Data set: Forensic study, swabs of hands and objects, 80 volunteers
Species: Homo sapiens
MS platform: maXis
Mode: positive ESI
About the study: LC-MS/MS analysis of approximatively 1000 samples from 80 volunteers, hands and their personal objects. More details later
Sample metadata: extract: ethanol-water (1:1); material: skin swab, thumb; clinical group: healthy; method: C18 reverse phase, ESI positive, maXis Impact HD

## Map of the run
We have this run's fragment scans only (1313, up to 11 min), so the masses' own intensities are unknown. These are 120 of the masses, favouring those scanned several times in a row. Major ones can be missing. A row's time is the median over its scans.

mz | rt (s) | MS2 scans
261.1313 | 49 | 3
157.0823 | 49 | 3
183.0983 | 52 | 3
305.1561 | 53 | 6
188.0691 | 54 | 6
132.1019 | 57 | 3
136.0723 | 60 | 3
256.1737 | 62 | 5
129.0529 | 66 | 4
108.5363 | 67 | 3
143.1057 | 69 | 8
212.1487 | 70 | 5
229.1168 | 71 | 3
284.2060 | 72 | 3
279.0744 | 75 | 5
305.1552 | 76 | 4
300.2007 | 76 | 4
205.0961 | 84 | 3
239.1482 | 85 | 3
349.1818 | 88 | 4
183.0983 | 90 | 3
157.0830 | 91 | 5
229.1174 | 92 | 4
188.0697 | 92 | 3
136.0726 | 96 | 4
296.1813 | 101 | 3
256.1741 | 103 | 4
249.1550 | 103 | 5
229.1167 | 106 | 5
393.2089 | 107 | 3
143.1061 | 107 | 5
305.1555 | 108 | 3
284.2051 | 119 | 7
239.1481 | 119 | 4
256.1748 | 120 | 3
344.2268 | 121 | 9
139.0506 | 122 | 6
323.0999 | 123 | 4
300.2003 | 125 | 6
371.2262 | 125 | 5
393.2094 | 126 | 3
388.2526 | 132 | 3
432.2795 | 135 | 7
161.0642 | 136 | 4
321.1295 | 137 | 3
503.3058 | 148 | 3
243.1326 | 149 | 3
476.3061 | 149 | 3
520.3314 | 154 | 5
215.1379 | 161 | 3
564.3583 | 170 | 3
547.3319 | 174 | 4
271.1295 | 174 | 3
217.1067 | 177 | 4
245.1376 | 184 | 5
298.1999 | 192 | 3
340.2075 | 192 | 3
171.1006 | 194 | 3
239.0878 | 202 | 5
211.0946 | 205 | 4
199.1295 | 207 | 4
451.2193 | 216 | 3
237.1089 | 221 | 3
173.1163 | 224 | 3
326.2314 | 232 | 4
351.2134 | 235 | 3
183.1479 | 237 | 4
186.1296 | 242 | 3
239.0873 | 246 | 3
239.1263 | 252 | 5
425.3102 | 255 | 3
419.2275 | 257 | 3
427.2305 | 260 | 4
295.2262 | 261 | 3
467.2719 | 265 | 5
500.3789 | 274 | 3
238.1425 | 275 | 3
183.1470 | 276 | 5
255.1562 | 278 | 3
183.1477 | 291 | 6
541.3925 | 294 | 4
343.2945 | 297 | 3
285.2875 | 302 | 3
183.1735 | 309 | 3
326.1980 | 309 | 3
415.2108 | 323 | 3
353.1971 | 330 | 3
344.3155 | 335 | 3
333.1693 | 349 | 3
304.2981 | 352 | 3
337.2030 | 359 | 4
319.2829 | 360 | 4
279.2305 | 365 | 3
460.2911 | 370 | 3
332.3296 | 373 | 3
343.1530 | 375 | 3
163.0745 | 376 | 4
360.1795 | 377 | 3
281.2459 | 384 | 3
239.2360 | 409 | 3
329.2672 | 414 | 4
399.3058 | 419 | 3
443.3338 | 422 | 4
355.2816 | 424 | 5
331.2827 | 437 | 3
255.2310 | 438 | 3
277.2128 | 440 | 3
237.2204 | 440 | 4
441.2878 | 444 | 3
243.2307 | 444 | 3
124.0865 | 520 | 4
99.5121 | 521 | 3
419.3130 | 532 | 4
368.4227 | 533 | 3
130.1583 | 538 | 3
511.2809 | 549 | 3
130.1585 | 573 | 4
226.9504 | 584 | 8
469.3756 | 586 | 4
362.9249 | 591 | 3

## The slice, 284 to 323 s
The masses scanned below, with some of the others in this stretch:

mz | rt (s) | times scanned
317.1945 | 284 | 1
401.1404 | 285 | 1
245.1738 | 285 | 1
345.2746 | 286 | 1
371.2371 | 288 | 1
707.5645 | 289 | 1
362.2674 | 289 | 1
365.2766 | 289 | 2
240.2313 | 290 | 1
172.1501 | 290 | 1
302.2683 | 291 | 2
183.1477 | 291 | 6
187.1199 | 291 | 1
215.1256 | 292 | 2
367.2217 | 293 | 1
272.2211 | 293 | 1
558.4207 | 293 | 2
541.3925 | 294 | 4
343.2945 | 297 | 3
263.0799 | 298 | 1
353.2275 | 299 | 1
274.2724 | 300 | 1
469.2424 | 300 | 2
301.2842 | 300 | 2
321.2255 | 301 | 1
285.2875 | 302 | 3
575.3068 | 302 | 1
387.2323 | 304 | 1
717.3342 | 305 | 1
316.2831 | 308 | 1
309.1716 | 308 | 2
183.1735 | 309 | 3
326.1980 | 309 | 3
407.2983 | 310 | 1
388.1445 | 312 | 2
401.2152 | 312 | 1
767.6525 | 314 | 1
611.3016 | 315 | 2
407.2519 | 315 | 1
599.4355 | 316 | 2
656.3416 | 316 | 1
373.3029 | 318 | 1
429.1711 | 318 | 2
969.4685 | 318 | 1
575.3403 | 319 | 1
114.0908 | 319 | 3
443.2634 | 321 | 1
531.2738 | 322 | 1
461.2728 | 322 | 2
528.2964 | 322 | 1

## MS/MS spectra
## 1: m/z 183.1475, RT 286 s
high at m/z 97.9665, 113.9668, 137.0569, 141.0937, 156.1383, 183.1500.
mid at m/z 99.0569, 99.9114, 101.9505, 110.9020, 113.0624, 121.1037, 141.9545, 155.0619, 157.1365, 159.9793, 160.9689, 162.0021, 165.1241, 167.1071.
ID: Best ion formula, uncertain: C10H19N2O+. The call may need more than this one scan. Some main peaks are unassigned, so the spectrum may be mixed.

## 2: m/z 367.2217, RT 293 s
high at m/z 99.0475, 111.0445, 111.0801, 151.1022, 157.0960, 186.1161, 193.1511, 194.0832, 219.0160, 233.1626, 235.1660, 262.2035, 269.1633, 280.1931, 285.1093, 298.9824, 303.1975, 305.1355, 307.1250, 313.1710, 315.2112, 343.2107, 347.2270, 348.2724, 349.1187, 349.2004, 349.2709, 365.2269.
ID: Best ion formula, uncertain: C22H32NaO3+. This ion alone may not settle the call. Some main peaks are unassigned, so the spectrum may be mixed.

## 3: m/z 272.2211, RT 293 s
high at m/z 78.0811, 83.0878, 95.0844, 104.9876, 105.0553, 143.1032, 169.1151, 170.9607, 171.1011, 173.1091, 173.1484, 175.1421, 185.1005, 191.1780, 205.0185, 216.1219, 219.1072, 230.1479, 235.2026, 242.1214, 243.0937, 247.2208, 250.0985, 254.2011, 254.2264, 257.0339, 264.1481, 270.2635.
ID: Best ion formula, uncertain: C15H30NO3+. Some main peaks are unassigned, so the spectrum may be mixed.

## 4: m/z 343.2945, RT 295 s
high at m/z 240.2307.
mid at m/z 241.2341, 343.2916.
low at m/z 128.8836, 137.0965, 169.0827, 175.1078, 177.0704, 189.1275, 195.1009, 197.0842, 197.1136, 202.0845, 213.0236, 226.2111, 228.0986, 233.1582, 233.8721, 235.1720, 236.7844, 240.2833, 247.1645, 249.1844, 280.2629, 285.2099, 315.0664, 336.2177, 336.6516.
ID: The ion is C19H39N2O3+. Class: Carboxylic acids and derivatives.
Peak assignments: 137.0965 = C9H13O+; 175.1078 = C7H15N2O3+; 240.2307 = C15H30NO+; 280.2629 = C18H34NO+ (loss of CH5NO2); 343.2916 = precursor

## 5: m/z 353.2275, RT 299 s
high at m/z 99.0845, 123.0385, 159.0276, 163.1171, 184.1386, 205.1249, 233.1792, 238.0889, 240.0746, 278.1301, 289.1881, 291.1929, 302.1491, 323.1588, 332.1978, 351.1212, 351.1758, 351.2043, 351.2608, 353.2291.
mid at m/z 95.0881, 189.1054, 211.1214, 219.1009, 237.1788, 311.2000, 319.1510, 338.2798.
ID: Best ion formula, uncertain: C18H34NaO5+. This ion alone may not settle the call. Some main peaks are unassigned, so the spectrum may be mixed.

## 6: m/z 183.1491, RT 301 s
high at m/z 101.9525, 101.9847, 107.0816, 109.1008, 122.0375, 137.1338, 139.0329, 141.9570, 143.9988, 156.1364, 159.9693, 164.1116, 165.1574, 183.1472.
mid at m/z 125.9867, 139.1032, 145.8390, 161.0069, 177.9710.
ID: Best ion formula, uncertain: C10H19N2O+. The call may need more than this one scan. Some main peaks are unassigned, so the spectrum may be mixed.

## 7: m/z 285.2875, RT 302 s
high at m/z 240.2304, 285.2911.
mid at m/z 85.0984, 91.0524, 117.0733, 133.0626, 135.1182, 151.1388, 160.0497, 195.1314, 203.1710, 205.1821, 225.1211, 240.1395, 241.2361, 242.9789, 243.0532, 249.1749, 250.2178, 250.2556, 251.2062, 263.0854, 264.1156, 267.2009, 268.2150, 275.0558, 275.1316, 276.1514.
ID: Best ion formula, uncertain: C17H37N2O+. This scan alone may not settle the call. Some main peaks are unassigned, so the spectrum may be mixed.

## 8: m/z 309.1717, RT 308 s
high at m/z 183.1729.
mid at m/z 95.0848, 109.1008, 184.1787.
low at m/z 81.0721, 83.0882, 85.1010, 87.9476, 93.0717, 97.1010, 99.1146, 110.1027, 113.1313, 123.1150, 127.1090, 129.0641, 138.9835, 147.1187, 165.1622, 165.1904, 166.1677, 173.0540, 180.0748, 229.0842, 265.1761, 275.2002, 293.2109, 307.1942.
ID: Ion C14H29O5S+, likely [M+H]+ of C14H28O5S; structure open.
Peak assignments: 85.1010 = C6H13+; 95.0848 = C7H11+; 97.1010 = C7H13+; 109.1008 = C8H13+; 165.1622 = C12H21+; 183.1729 = C12H23O+
Chance of each structure for C14H28O5S [M+H]+: 2-dodecanoyloxyethanesulfonic acid, CCCCCCCCCCCC(=O)OCCS(=O)(=O)O, p=0.43; something else, p=0.57

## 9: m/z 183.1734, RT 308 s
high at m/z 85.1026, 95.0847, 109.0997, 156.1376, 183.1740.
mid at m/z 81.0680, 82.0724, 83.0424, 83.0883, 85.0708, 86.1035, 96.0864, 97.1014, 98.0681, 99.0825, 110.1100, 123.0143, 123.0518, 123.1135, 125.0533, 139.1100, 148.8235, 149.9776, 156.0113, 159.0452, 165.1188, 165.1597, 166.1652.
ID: Ion C12H23O+, likely [M+H]+ of C12H22O; structure open. Some main peaks are unassigned, so the spectrum may be mixed.

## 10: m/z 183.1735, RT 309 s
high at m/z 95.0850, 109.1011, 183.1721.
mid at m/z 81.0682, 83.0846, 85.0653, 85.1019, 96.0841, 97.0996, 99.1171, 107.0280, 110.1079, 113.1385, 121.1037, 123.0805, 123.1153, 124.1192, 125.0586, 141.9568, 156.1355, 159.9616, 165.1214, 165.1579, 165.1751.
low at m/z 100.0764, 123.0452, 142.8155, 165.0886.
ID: By mass alone: 109.1011 C8H13+, 99.1171 C7H15+, 95.0850 C7H11+, 85.1019 C6H13+, 85.0653 C5H9O+, 83.0846 C6H11+.

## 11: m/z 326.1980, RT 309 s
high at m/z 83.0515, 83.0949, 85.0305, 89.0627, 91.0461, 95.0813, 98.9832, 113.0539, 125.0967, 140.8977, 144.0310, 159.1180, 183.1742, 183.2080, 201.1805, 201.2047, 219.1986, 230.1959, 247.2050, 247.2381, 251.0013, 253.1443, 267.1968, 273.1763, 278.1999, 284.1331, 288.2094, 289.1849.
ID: Appears at about the same time as scan 8, and together they fit one molecule, C14H28O5S, as [M+H]+ there and [M+NH4]+ here. The ion is then C14H32NO5S+.

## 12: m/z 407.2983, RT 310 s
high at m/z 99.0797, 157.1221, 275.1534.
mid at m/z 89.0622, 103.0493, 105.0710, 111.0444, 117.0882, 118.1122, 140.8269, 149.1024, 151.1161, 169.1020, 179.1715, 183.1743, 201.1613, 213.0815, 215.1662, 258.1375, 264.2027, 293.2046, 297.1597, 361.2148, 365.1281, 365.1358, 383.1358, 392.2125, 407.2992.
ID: By mass alone: 111.0444 C6H7O2+, 103.0493 C3H7N2O2+.

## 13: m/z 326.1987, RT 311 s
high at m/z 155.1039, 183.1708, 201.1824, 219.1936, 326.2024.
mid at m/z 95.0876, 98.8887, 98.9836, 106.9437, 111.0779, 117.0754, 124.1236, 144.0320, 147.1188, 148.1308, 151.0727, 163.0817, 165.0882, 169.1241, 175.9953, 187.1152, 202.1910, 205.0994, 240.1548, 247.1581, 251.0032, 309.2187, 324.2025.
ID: Comes out with scan 8, and the two masses fit one molecule, C14H28O5S, as [M+H]+ there and [M+NH4]+ here. That would make the ion C14H32NO5S+.

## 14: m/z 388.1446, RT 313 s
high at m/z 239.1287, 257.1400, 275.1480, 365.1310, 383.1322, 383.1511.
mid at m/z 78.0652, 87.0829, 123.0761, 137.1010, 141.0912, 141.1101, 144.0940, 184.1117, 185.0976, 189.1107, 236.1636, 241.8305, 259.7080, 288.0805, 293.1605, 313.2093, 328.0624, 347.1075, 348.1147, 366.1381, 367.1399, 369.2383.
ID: By mass alone: 141.0912 C8H13O2+.

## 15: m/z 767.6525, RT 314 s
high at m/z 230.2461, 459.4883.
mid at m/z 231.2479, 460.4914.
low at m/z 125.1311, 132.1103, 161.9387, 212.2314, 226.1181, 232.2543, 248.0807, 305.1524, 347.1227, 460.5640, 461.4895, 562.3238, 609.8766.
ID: Best ion formula, uncertain: C50H87O5+. Some main peaks are unassigned, so the spectrum may be mixed.

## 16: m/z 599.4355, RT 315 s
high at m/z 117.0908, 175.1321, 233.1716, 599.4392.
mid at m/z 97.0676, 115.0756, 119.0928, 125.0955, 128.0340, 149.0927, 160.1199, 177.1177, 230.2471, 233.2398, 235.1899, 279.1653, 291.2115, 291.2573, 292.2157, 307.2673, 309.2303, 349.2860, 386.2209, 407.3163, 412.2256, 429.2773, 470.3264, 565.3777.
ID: Best ion formula, uncertain: C30H63O11+. This scan alone may not settle the call. Some main peaks are unassigned, so the spectrum may be mixed.

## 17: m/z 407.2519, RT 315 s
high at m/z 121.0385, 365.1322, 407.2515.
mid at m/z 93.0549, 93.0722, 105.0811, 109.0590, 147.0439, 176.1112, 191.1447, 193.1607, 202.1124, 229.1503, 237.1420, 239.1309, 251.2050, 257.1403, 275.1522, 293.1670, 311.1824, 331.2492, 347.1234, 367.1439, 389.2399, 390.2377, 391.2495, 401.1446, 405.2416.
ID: Losses from the precursor: H2O to 389.2399. By mass alone: 93.0549 C3H9O3+.

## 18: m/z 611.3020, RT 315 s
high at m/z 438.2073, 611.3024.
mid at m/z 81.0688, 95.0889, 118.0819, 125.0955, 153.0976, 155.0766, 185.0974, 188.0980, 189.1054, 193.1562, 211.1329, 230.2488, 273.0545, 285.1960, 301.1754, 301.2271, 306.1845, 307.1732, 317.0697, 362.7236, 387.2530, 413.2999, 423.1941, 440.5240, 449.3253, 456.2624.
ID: Best ion formula, uncertain: C29H48NaO12+. This ion alone may not settle the call.

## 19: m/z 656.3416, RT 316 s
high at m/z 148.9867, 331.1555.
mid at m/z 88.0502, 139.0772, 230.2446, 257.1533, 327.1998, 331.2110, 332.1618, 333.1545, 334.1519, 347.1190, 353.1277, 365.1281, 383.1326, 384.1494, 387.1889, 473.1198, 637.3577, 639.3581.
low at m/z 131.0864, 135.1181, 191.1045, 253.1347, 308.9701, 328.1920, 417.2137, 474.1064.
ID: Unknown.

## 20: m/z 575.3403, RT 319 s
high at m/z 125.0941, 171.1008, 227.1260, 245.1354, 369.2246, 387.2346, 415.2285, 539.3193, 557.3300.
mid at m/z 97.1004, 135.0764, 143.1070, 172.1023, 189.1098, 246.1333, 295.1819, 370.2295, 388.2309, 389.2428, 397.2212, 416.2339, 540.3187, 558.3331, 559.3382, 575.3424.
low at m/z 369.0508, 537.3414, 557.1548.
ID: Ion C29H51O11+, likely [M+H]+ of C29H50O11; structure open. Class: Glycerolipids.
Peak assignments: 97.1004 = C7H13+; 143.1070 = C8H15O2+; 171.1008 = C9H15O3+; 227.1260 = C12H19O4+; 369.2246 = C20H33O6+; 387.2346 = C20H35O7+; 397.2212 = C21H33O7+; 415.2285 = C21H35O8+; 539.3193 = C29H47O9+ (loss of 2 H2O); 557.3300 = C29H49O10+ (loss of H2O); 575.3424 = precursor

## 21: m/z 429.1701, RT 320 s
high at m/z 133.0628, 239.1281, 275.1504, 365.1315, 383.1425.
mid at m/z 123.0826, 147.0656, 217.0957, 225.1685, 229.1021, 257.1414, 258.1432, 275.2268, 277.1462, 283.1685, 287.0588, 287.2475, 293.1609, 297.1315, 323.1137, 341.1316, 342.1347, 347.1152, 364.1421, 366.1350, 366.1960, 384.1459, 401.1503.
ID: No annotation.

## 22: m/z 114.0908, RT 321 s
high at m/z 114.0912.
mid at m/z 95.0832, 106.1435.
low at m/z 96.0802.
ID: Ion C6H12NO+, likely [M+H]+ of C6H11NO; structure open.

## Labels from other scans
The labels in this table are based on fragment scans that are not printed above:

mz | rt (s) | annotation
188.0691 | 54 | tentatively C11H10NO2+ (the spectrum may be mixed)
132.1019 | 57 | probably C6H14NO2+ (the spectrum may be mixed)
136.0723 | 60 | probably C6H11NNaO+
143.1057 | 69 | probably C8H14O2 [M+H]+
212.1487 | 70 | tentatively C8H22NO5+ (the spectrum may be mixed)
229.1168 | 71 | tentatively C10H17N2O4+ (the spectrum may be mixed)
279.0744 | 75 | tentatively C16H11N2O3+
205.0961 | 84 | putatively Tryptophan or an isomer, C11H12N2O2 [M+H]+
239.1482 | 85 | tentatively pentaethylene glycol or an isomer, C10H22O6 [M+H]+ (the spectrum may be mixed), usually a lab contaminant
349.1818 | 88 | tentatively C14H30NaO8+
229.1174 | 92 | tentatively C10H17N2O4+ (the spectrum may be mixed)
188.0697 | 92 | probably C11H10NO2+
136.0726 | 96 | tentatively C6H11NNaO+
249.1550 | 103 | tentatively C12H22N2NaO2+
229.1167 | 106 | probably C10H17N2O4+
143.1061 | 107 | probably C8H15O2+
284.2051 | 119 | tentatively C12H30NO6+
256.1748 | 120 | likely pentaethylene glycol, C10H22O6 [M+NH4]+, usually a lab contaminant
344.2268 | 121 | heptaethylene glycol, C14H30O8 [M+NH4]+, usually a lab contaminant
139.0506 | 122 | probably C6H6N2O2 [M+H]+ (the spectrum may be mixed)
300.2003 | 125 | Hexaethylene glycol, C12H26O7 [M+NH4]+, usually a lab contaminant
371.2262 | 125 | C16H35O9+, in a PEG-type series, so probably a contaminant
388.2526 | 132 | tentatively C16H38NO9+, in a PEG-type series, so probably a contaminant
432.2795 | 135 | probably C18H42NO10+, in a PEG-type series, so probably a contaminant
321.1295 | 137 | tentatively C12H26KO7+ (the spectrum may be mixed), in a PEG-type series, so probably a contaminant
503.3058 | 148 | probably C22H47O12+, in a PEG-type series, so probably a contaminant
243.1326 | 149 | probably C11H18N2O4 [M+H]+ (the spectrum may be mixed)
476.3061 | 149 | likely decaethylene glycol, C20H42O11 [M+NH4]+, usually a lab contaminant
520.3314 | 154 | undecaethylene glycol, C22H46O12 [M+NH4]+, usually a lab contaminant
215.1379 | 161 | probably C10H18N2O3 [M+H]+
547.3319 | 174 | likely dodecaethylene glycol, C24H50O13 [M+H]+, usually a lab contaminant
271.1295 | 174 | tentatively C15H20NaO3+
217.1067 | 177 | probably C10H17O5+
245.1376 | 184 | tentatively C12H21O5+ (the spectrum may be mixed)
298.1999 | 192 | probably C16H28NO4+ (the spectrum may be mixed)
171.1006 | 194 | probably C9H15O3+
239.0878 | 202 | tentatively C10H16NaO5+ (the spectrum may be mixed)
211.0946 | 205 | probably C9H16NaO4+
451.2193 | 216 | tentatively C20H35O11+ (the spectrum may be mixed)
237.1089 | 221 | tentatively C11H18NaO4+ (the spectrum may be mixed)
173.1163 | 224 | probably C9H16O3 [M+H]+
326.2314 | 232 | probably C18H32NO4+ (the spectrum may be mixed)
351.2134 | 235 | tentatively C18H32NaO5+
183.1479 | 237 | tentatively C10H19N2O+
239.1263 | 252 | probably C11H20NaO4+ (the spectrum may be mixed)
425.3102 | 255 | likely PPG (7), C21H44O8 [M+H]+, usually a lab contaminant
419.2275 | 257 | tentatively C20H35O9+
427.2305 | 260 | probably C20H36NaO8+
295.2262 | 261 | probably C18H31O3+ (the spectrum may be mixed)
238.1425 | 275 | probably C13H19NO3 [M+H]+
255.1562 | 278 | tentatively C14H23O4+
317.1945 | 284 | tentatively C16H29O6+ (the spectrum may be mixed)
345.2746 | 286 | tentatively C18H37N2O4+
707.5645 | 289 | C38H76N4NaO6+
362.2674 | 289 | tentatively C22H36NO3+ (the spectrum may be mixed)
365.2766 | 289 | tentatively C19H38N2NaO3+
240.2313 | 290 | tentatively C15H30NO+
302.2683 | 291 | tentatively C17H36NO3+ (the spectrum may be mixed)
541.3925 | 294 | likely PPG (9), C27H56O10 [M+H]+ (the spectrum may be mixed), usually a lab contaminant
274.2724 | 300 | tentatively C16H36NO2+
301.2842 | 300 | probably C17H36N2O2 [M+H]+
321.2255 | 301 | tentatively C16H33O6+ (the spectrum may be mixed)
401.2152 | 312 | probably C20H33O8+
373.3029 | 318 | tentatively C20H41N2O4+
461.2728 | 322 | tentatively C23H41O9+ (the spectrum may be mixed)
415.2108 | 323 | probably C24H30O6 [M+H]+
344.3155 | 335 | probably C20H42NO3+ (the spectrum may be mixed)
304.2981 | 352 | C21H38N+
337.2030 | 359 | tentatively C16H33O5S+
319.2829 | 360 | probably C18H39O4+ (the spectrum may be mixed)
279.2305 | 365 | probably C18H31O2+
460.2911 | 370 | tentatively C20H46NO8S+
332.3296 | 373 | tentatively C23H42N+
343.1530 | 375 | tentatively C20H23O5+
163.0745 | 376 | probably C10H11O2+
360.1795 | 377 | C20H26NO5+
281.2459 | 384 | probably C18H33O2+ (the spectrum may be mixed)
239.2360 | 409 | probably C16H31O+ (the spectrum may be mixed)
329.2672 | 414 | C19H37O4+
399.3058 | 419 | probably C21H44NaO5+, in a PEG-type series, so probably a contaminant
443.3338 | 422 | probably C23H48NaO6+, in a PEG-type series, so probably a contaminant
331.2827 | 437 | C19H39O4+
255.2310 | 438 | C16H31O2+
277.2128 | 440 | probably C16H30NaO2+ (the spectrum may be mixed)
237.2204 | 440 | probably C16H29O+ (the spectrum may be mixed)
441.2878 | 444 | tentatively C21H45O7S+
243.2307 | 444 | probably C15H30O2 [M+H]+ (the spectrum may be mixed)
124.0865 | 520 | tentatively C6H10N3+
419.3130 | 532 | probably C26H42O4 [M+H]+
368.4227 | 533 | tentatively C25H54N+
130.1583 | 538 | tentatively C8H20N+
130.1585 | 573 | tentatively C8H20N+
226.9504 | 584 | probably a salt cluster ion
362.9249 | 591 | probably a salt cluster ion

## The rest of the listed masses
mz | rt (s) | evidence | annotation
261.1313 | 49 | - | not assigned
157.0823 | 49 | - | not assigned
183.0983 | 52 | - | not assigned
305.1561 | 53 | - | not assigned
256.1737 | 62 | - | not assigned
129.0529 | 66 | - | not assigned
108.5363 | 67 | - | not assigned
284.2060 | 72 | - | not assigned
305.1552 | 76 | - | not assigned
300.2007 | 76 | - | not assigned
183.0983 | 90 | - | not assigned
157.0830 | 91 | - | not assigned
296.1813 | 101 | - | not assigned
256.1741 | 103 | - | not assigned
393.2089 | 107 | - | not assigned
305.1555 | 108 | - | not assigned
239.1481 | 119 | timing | probably [M+H]+ of the molecule that gives 256.1748 (likely pentaethylene glycol), usually a lab contaminant
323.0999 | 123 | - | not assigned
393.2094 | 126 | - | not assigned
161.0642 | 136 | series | probably an ethoxylated polymer, one of a series 44.026 Da apart in neutral mass
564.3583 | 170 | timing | probably [M+NH4]+ of the molecule that gives 547.3319 (likely dodecaethylene glycol), usually a lab contaminant
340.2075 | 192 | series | probably an ethoxylated polymer, one of a series 44.026 Da apart in neutral mass
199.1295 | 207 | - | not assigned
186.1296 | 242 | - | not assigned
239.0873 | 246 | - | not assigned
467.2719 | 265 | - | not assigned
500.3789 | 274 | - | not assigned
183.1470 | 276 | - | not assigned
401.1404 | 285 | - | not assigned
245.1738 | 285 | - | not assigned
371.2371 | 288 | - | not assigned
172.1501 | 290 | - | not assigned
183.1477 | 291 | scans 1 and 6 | tentatively C10H19N2O+ (the spectrum may be mixed)
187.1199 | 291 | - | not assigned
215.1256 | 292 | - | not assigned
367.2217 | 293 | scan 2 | tentatively C22H32NaO3+ (the spectrum may be mixed)
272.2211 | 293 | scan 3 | tentatively C15H30NO3+ (the spectrum may be mixed)
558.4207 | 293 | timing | probably [M+NH4]+ of the molecule that gives 541.3925 (likely PPG (9)), usually a lab contaminant
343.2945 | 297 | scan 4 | C19H39N2O3+
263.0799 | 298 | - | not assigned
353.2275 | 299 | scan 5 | tentatively C18H34NaO5+ (the spectrum may be mixed)
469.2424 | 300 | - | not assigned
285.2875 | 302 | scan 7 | tentatively C17H37N2O+ (the spectrum may be mixed)
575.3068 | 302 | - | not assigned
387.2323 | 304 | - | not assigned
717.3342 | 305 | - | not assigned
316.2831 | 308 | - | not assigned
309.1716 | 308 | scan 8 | probably C14H28O5S [M+H]+
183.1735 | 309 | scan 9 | probably C12H22O [M+H]+ (the spectrum may be mixed)
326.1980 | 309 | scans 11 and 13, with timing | probably [M+NH4]+ of the molecule that gives 309.1716 (C14H28O5S)
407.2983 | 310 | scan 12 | not assigned
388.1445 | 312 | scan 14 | not assigned
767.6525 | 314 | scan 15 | tentatively C50H87O5+ (the spectrum may be mixed)
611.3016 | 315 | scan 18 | tentatively C29H48NaO12+
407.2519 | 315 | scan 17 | not assigned
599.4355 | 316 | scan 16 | tentatively C30H63O11+ (the spectrum may be mixed)
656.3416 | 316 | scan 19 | not assigned
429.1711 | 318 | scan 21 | not assigned
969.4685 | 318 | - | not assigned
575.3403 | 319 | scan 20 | probably C29H50O11 [M+H]+
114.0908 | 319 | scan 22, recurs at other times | probably C6H11NO [M+H]+ (perhaps background, or a peak's tail)
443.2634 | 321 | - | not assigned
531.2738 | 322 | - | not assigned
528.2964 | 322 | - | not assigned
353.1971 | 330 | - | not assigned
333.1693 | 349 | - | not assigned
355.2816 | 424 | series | probably an ethoxylated polymer, one of a series 44.026 Da apart in neutral mass
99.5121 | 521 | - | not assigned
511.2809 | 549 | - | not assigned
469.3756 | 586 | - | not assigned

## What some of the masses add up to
- At 120 s, 2 masses probably come from one molecule, likely pentaethylene glycol (C10H22O6), usually a lab contaminant: 256.1748 [M+NH4]+ and 239.1481 [M+H]+.
- At 174 s, 2 masses probably come from one molecule, likely dodecaethylene glycol (C24H50O13), usually a lab contaminant: 547.3319 [M+H]+ and 564.3583 [M+NH4]+.
- At 294 s, 2 masses probably come from one molecule, likely PPG (9) (C27H56O10), usually a lab contaminant: 541.3925 [M+H]+ and 558.4207 [M+NH4]+.
- At 308 s, 2 masses probably come from one molecule, C14H28O5S: 309.1716 [M+H]+ and 326.1980 [M+NH4]+.